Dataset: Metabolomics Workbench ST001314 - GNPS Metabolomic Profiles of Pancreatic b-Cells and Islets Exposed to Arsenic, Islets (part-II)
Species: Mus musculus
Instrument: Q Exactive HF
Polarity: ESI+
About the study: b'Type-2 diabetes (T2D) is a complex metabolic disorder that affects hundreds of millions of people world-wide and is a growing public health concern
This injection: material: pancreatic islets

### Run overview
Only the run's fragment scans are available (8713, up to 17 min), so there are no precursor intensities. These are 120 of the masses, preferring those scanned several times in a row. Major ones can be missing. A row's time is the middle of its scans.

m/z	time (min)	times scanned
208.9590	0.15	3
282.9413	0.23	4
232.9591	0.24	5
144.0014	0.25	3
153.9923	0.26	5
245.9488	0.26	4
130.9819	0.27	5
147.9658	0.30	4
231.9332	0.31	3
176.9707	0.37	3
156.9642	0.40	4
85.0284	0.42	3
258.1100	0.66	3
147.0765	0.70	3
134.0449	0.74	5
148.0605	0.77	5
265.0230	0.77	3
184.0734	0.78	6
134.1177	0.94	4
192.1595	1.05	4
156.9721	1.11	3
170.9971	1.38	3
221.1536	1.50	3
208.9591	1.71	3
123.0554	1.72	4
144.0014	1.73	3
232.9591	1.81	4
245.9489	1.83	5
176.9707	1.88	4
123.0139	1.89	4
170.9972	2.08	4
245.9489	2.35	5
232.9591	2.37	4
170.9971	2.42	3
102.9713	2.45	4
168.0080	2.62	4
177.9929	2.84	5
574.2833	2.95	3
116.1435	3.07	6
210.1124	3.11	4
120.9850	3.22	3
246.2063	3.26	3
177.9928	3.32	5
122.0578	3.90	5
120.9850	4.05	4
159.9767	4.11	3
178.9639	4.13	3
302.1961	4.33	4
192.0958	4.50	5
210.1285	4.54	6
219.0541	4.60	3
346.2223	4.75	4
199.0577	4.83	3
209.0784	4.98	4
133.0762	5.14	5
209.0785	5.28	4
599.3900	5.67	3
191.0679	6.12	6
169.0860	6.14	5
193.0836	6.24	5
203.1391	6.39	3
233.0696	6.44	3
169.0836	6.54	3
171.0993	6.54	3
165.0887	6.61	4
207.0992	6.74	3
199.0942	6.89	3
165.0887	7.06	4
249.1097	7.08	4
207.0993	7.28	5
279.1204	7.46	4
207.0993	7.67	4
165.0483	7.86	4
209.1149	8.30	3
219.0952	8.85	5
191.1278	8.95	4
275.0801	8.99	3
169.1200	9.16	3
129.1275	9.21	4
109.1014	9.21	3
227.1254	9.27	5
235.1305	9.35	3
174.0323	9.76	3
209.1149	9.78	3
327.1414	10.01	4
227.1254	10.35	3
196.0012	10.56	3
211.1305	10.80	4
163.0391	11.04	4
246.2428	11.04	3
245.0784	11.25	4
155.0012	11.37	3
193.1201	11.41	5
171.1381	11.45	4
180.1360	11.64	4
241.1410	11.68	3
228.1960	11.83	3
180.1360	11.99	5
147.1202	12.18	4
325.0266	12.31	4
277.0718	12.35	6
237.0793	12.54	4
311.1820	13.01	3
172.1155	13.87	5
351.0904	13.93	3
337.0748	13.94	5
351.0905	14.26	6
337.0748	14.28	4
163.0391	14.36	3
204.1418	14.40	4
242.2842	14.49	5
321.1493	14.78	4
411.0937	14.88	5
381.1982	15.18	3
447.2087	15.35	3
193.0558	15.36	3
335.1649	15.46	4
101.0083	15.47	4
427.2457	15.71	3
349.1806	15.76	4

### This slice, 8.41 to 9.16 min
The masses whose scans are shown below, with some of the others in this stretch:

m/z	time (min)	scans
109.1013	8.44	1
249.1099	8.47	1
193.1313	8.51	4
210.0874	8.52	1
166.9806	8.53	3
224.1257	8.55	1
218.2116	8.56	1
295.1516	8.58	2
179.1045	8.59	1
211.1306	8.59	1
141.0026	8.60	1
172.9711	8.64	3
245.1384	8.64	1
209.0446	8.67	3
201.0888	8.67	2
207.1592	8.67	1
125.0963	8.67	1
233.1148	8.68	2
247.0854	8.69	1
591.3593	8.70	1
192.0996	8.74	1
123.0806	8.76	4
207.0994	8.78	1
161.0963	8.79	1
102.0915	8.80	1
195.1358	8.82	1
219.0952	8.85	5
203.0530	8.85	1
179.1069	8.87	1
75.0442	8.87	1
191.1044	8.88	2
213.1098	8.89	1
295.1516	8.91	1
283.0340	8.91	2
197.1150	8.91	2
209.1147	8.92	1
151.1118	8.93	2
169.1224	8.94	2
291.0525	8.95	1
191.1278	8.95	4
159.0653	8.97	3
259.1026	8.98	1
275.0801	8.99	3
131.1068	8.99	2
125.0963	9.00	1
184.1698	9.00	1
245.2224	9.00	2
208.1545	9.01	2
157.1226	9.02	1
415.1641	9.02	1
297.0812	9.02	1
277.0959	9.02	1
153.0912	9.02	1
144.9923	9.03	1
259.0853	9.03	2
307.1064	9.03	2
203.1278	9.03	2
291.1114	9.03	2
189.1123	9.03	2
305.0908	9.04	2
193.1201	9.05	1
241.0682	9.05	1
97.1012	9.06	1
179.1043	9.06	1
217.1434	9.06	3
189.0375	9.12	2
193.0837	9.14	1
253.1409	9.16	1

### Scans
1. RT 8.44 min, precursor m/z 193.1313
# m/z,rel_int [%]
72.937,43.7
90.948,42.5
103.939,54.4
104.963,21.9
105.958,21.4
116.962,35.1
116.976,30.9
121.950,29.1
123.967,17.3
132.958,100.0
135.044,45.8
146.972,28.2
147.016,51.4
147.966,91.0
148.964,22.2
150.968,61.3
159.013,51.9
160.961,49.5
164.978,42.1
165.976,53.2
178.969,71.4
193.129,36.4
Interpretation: Likely inorganic or metal-containing ion. Confidence 0.80.

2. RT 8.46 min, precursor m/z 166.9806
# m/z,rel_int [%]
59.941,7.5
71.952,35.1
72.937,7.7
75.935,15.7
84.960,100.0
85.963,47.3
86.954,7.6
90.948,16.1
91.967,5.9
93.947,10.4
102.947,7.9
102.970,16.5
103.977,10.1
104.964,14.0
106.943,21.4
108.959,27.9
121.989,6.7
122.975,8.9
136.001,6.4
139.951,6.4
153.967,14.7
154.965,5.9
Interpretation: Likely inorganic or metal-containing ion. Confidence 0.80.

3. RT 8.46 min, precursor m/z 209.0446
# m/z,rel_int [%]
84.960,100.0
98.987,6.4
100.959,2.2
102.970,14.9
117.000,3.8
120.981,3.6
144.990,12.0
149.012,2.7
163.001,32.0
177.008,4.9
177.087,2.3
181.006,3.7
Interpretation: Likely calcium adduct ion: CaC5H12N3O2Na+. Confidence 0.66.

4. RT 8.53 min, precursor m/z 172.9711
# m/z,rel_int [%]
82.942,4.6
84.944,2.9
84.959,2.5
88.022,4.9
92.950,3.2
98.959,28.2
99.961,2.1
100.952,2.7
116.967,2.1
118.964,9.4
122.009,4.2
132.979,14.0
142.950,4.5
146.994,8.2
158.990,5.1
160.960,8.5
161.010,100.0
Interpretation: Likely inorganic or metal-containing ion. Confidence 0.80.

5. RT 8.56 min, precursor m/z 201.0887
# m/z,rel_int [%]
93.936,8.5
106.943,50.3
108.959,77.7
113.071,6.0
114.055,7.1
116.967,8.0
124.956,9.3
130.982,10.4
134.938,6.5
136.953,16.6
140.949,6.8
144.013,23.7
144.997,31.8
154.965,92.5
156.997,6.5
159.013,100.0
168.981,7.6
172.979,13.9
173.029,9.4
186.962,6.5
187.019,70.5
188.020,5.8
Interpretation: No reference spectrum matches. Formula: undetermined.

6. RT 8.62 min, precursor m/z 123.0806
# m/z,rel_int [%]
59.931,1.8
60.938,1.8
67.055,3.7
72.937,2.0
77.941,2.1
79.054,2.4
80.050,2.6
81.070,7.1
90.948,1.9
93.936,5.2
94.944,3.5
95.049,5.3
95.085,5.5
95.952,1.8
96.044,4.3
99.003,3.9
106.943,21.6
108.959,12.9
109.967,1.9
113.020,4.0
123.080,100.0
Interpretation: Ion C8H11O+, likely [M+H]+ of C8H10O; structure open.

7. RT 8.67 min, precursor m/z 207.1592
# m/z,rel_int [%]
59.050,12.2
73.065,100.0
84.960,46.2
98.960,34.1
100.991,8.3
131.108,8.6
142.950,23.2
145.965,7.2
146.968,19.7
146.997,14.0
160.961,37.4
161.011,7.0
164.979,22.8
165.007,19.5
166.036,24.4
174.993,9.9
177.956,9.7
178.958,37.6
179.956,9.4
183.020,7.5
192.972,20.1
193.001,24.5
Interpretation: Ion C10H23O4+, likely [M+H]+ of C10H22O4; structure open. Some main peaks are unassigned, so the spectrum may be mixed.

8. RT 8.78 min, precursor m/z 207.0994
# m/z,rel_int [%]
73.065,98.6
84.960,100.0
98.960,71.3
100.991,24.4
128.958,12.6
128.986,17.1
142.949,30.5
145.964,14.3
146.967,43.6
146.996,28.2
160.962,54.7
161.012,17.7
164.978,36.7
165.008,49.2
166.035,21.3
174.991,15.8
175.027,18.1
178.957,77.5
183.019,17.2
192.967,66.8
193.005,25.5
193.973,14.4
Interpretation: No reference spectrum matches. Formula: undetermined.

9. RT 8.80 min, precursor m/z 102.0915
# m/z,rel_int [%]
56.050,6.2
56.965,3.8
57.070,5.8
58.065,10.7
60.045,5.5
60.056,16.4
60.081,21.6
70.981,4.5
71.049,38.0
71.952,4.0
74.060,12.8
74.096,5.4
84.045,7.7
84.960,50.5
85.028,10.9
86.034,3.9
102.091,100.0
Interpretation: Ion formula C5H12NO+; adduct and structure open. Confidence 1.00.
Assigned peaks:
m/z 56.050 C3H6N+ (C2H6O lost)
m/z 57.070 C4H9+ (CH3NO lost)
m/z 58.065 C3H8N+ (C2H4O lost)
m/z 60.045 C2H6NO+ (C3H6 lost)
m/z 60.081 C3H10N+ (C2H2O lost)
m/z 71.049 C4H7O+ (CH5N lost)
m/z 74.060 C3H8NO+ (C2H4 lost)
m/z 74.096 C4H12N+ (CO lost)
m/z 102.091 C5H12NO+ precursor

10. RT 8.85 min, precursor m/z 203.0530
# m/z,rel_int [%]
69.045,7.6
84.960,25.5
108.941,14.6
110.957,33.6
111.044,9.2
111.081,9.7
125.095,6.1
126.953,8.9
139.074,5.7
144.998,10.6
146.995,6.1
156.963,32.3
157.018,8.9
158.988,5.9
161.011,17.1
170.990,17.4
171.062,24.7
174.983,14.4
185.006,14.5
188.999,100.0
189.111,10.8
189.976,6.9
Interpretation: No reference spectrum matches. Formula: undetermined.

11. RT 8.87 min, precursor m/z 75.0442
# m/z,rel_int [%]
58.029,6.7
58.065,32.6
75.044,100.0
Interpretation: Ion C3H7O2+, likely [M+H]+ of C3H6O2; structure open.

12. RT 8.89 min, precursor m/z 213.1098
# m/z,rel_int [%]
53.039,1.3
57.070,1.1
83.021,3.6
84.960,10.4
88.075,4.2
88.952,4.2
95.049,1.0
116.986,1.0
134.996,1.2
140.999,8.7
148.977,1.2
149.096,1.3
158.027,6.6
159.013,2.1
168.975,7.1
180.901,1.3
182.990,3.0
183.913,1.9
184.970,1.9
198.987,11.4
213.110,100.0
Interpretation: Ion formula C9H18NaO4+; adduct and structure open. This ion alone may not settle the call.

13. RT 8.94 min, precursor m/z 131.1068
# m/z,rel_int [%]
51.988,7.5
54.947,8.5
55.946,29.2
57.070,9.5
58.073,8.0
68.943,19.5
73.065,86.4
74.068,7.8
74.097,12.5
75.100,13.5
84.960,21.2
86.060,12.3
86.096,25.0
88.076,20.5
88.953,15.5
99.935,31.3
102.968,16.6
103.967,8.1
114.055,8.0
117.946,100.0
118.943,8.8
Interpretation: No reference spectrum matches. Formula: undetermined.

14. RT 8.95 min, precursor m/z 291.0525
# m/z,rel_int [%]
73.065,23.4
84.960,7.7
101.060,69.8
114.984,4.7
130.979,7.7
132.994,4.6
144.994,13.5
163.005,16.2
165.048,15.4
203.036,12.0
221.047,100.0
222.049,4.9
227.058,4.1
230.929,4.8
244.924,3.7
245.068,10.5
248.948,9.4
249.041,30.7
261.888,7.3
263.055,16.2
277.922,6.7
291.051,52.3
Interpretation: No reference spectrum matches. Formula: undetermined. Losses from the precursor: C2H2O to 249.041, C6H10O4 to 144.994.

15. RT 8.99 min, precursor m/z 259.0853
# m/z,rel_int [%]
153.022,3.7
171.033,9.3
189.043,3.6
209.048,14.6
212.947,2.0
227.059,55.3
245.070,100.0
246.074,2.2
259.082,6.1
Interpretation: Likely metal adduct ion. Confidence 0.89.

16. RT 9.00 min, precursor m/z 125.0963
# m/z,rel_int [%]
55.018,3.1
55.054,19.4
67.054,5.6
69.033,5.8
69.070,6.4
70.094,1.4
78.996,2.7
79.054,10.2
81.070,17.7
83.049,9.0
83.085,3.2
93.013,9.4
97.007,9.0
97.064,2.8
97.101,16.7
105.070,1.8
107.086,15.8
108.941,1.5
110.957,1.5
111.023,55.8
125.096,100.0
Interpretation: Ion formula C8H13O+; adduct and structure open. Confidence 0.96.
Assigned peaks:
m/z 55.018 C3H3O+ (C5H10 lost)
m/z 55.054 C4H7+ (C4H6O lost)
m/z 67.054 C5H7+ (C3H6O lost)
m/z 69.033 C4H5O+ (C4H8 lost)
m/z 69.070 C5H9+ (C3H4O lost)
m/z 79.054 C6H7+ (C2H6O lost)
m/z 81.070 C6H9+ (C2H4O lost)
m/z 83.049 C5H7O+ (C3H6 lost)
m/z 83.085 C6H11+ (C2H2O lost)
m/z 97.064 C6H9O+ (C2H4 lost)
m/z 97.101 C7H13+ (CO lost)
m/z 107.086 C8H11+ (H2O lost)
m/z 125.096 C8H13O+ precursor

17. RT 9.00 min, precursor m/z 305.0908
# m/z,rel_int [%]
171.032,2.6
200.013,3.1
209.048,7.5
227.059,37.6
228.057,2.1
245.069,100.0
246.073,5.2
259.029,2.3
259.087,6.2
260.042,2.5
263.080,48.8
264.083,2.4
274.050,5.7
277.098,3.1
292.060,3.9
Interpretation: Likely metal adduct ion. Confidence 0.54.

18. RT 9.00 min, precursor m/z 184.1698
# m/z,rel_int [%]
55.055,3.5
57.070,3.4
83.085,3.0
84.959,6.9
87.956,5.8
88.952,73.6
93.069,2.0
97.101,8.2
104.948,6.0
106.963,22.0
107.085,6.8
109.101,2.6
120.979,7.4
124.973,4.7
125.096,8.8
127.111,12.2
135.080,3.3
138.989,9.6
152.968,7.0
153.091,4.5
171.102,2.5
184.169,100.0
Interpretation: Tentative composition C11H22NO+. This spectrum alone may not be enough to confirm it.

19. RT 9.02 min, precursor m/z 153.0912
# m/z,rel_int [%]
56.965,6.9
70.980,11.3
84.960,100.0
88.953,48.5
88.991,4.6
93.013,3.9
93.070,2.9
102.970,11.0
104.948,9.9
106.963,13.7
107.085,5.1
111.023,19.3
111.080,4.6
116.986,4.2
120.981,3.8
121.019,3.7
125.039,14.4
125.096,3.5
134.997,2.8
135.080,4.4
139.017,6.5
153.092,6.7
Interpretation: Ion formula C9H13O2+; adduct and structure open. Possibly formed in the source. Some main peaks are unassigned, so the spectrum may be mixed.

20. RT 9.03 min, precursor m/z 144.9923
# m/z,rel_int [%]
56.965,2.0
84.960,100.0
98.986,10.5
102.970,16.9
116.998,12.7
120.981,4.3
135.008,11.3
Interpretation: Likely inorganic or metal-containing ion. Confidence 0.80.

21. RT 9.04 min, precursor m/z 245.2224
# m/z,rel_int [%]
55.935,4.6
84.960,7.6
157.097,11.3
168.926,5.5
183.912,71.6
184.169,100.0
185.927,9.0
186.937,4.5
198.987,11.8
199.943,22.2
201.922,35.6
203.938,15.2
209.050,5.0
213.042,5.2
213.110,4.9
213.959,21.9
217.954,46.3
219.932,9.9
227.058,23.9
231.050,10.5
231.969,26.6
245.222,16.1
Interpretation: Ion C13H29N2O2+, likely [M+H]+ of C13H28N2O2; structure open. Some main peaks are unassigned, so the spectrum may be mixed.

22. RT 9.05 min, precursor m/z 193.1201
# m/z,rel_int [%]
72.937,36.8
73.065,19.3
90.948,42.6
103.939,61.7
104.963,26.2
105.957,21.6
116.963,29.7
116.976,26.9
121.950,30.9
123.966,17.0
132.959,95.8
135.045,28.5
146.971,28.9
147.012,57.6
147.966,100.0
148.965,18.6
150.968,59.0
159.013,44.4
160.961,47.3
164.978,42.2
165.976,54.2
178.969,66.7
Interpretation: Likely inorganic or metal-containing ion. Confidence 0.80.

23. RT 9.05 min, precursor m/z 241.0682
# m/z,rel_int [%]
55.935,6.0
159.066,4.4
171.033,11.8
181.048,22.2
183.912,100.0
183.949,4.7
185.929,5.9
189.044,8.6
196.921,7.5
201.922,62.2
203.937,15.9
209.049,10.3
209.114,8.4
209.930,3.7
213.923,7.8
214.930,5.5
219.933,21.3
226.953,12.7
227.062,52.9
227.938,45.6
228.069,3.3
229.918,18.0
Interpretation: Ion formula C9H14NaO6+; adduct and structure open. This scan alone may not settle the call. Some main peaks are unassigned, so the spectrum may be mixed.

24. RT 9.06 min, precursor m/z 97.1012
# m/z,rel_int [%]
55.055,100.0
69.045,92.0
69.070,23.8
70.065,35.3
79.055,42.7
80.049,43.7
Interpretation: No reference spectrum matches. Formula: undetermined. Losses from the precursor: C2H4 to 69.070, C3H6 to 55.055.

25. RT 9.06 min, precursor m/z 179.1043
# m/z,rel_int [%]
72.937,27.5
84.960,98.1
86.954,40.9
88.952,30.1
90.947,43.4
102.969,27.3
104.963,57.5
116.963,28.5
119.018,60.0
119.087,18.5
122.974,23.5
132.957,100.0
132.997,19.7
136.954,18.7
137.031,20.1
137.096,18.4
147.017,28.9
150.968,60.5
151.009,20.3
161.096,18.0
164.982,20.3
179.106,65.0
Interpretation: Ion formula C9H16NaO2+; adduct and structure open. This ion alone may not settle the call. Some main peaks are unassigned, so the spectrum may be mixed.

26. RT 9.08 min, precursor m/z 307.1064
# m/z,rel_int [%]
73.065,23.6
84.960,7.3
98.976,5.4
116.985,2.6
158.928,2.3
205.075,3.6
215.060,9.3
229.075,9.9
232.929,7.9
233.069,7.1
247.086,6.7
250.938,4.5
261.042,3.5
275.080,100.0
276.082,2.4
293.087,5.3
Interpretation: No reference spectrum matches. Formula: undetermined. Losses from the precursor: CH4O to 275.080.

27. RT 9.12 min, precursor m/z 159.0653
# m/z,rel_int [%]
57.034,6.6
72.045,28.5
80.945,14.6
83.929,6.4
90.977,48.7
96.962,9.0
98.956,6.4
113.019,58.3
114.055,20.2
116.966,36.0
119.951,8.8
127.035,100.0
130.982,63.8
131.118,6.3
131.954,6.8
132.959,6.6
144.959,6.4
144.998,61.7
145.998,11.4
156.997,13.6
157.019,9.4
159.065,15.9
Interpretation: Tentative composition C7H11O4+. This spectrum alone may not be enough to confirm it. Some main peaks are unassigned, so the spectrum may be mixed.

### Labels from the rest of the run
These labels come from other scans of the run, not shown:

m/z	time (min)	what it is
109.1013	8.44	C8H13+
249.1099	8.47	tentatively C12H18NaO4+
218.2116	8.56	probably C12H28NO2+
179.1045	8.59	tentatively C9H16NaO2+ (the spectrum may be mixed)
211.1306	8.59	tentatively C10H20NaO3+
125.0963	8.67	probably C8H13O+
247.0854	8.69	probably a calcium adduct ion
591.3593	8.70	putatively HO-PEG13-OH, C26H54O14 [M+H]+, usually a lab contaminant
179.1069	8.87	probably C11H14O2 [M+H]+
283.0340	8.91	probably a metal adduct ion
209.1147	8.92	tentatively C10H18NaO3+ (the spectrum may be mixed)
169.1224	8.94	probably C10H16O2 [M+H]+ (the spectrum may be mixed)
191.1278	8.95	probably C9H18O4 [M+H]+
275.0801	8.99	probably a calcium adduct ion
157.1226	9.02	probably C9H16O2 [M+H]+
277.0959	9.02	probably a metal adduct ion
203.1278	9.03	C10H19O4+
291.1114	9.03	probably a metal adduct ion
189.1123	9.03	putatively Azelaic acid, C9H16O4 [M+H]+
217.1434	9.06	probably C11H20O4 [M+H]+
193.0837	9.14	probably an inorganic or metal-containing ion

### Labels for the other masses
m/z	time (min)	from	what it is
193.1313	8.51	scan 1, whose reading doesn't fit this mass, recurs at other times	unlabelled (perhaps background, or a peak's tail)
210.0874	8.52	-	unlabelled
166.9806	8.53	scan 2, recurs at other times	probably an inorganic or metal-containing ion (perhaps background, or a peak's tail)
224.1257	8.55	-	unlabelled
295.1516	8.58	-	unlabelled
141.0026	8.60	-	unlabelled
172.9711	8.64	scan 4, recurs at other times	probably an inorganic or metal-containing ion (perhaps background, or a peak's tail)
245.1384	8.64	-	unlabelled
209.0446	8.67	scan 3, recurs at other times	probably a calcium adduct ion (perhaps background, or a peak's tail)
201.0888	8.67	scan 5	unlabelled
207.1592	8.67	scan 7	probably C10H22O4 [M+H]+ (the spectrum may be mixed)
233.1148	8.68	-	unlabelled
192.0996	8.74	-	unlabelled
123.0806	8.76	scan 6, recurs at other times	probably C8H10O [M+H]+ (perhaps background, or a peak's tail)
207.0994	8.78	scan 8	unlabelled
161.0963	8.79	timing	probably [M+H-H2O]+ of the molecule that gives 179.1069 (C11H14O2)
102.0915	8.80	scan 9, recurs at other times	C5H12NO+ (perhaps background, or a peak's tail)
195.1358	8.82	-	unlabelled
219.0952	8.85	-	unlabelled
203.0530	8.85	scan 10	unlabelled
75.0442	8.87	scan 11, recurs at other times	probably C3H6O2 [M+H]+ (perhaps background, or a peak's tail)
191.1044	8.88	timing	probably [M+Na]+ of the molecule that gives 169.1224 (C10H16O2)
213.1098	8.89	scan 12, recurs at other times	probably C9H18NaO4+ (perhaps background, or a peak's tail)
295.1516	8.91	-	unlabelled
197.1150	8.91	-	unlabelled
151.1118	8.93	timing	probably [M+H-H2O]+ of the molecule that gives 169.1224 (C10H16O2)
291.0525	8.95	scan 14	unlabelled
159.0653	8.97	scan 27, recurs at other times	tentatively C7H11O4+ (the spectrum may be mixed) (perhaps background, or a peak's tail)
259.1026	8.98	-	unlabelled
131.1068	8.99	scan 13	unlabelled
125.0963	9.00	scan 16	C8H13O+
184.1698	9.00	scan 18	tentatively C11H22NO+
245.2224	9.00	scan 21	probably C13H28N2O2 [M+H]+ (the spectrum may be mixed)
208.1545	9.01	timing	probably [M+NH4]+ of the molecule that gives 191.1278 (C9H18O4)
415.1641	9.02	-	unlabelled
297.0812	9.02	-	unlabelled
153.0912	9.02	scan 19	probably C9H13O2+ (the spectrum may be mixed)
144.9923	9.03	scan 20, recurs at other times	probably an inorganic or metal-containing ion (perhaps background, or a peak's tail)
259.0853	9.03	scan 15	probably a metal adduct ion
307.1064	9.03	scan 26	unlabelled
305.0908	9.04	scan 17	probably a metal adduct ion
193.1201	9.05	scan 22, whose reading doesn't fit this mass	unlabelled
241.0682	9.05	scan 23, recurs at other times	probably C9H14NaO6+ (the spectrum may be mixed) (perhaps background, or a peak's tail)
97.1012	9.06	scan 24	unlabelled
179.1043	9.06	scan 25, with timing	probably [M+Na]+ of the molecule that gives 157.1226 (C9H16O2)
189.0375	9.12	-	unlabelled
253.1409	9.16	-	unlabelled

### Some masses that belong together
- At 8.87 min, 2 masses probably come from one molecule, C11H14O2: 179.1069 [M+H]+ and 161.0963 [M+H-H2O]+.
- At 8.94 min, 3 masses probably come from one molecule, C10H16O2: 169.1224 [M+H]+, 191.1044 [M+Na]+ and 151.1118 [M+H-H2O]+.
- At 8.95 min, 2 masses probably come from one molecule, C9H18O4: 191.1278 [M+H]+ and 208.1545 [M+NH4]+.
- At 9.02 min, 2 masses probably come from one molecule, C9H16O2: 157.1226 [M+H]+ and 179.1043 [M+Na]+.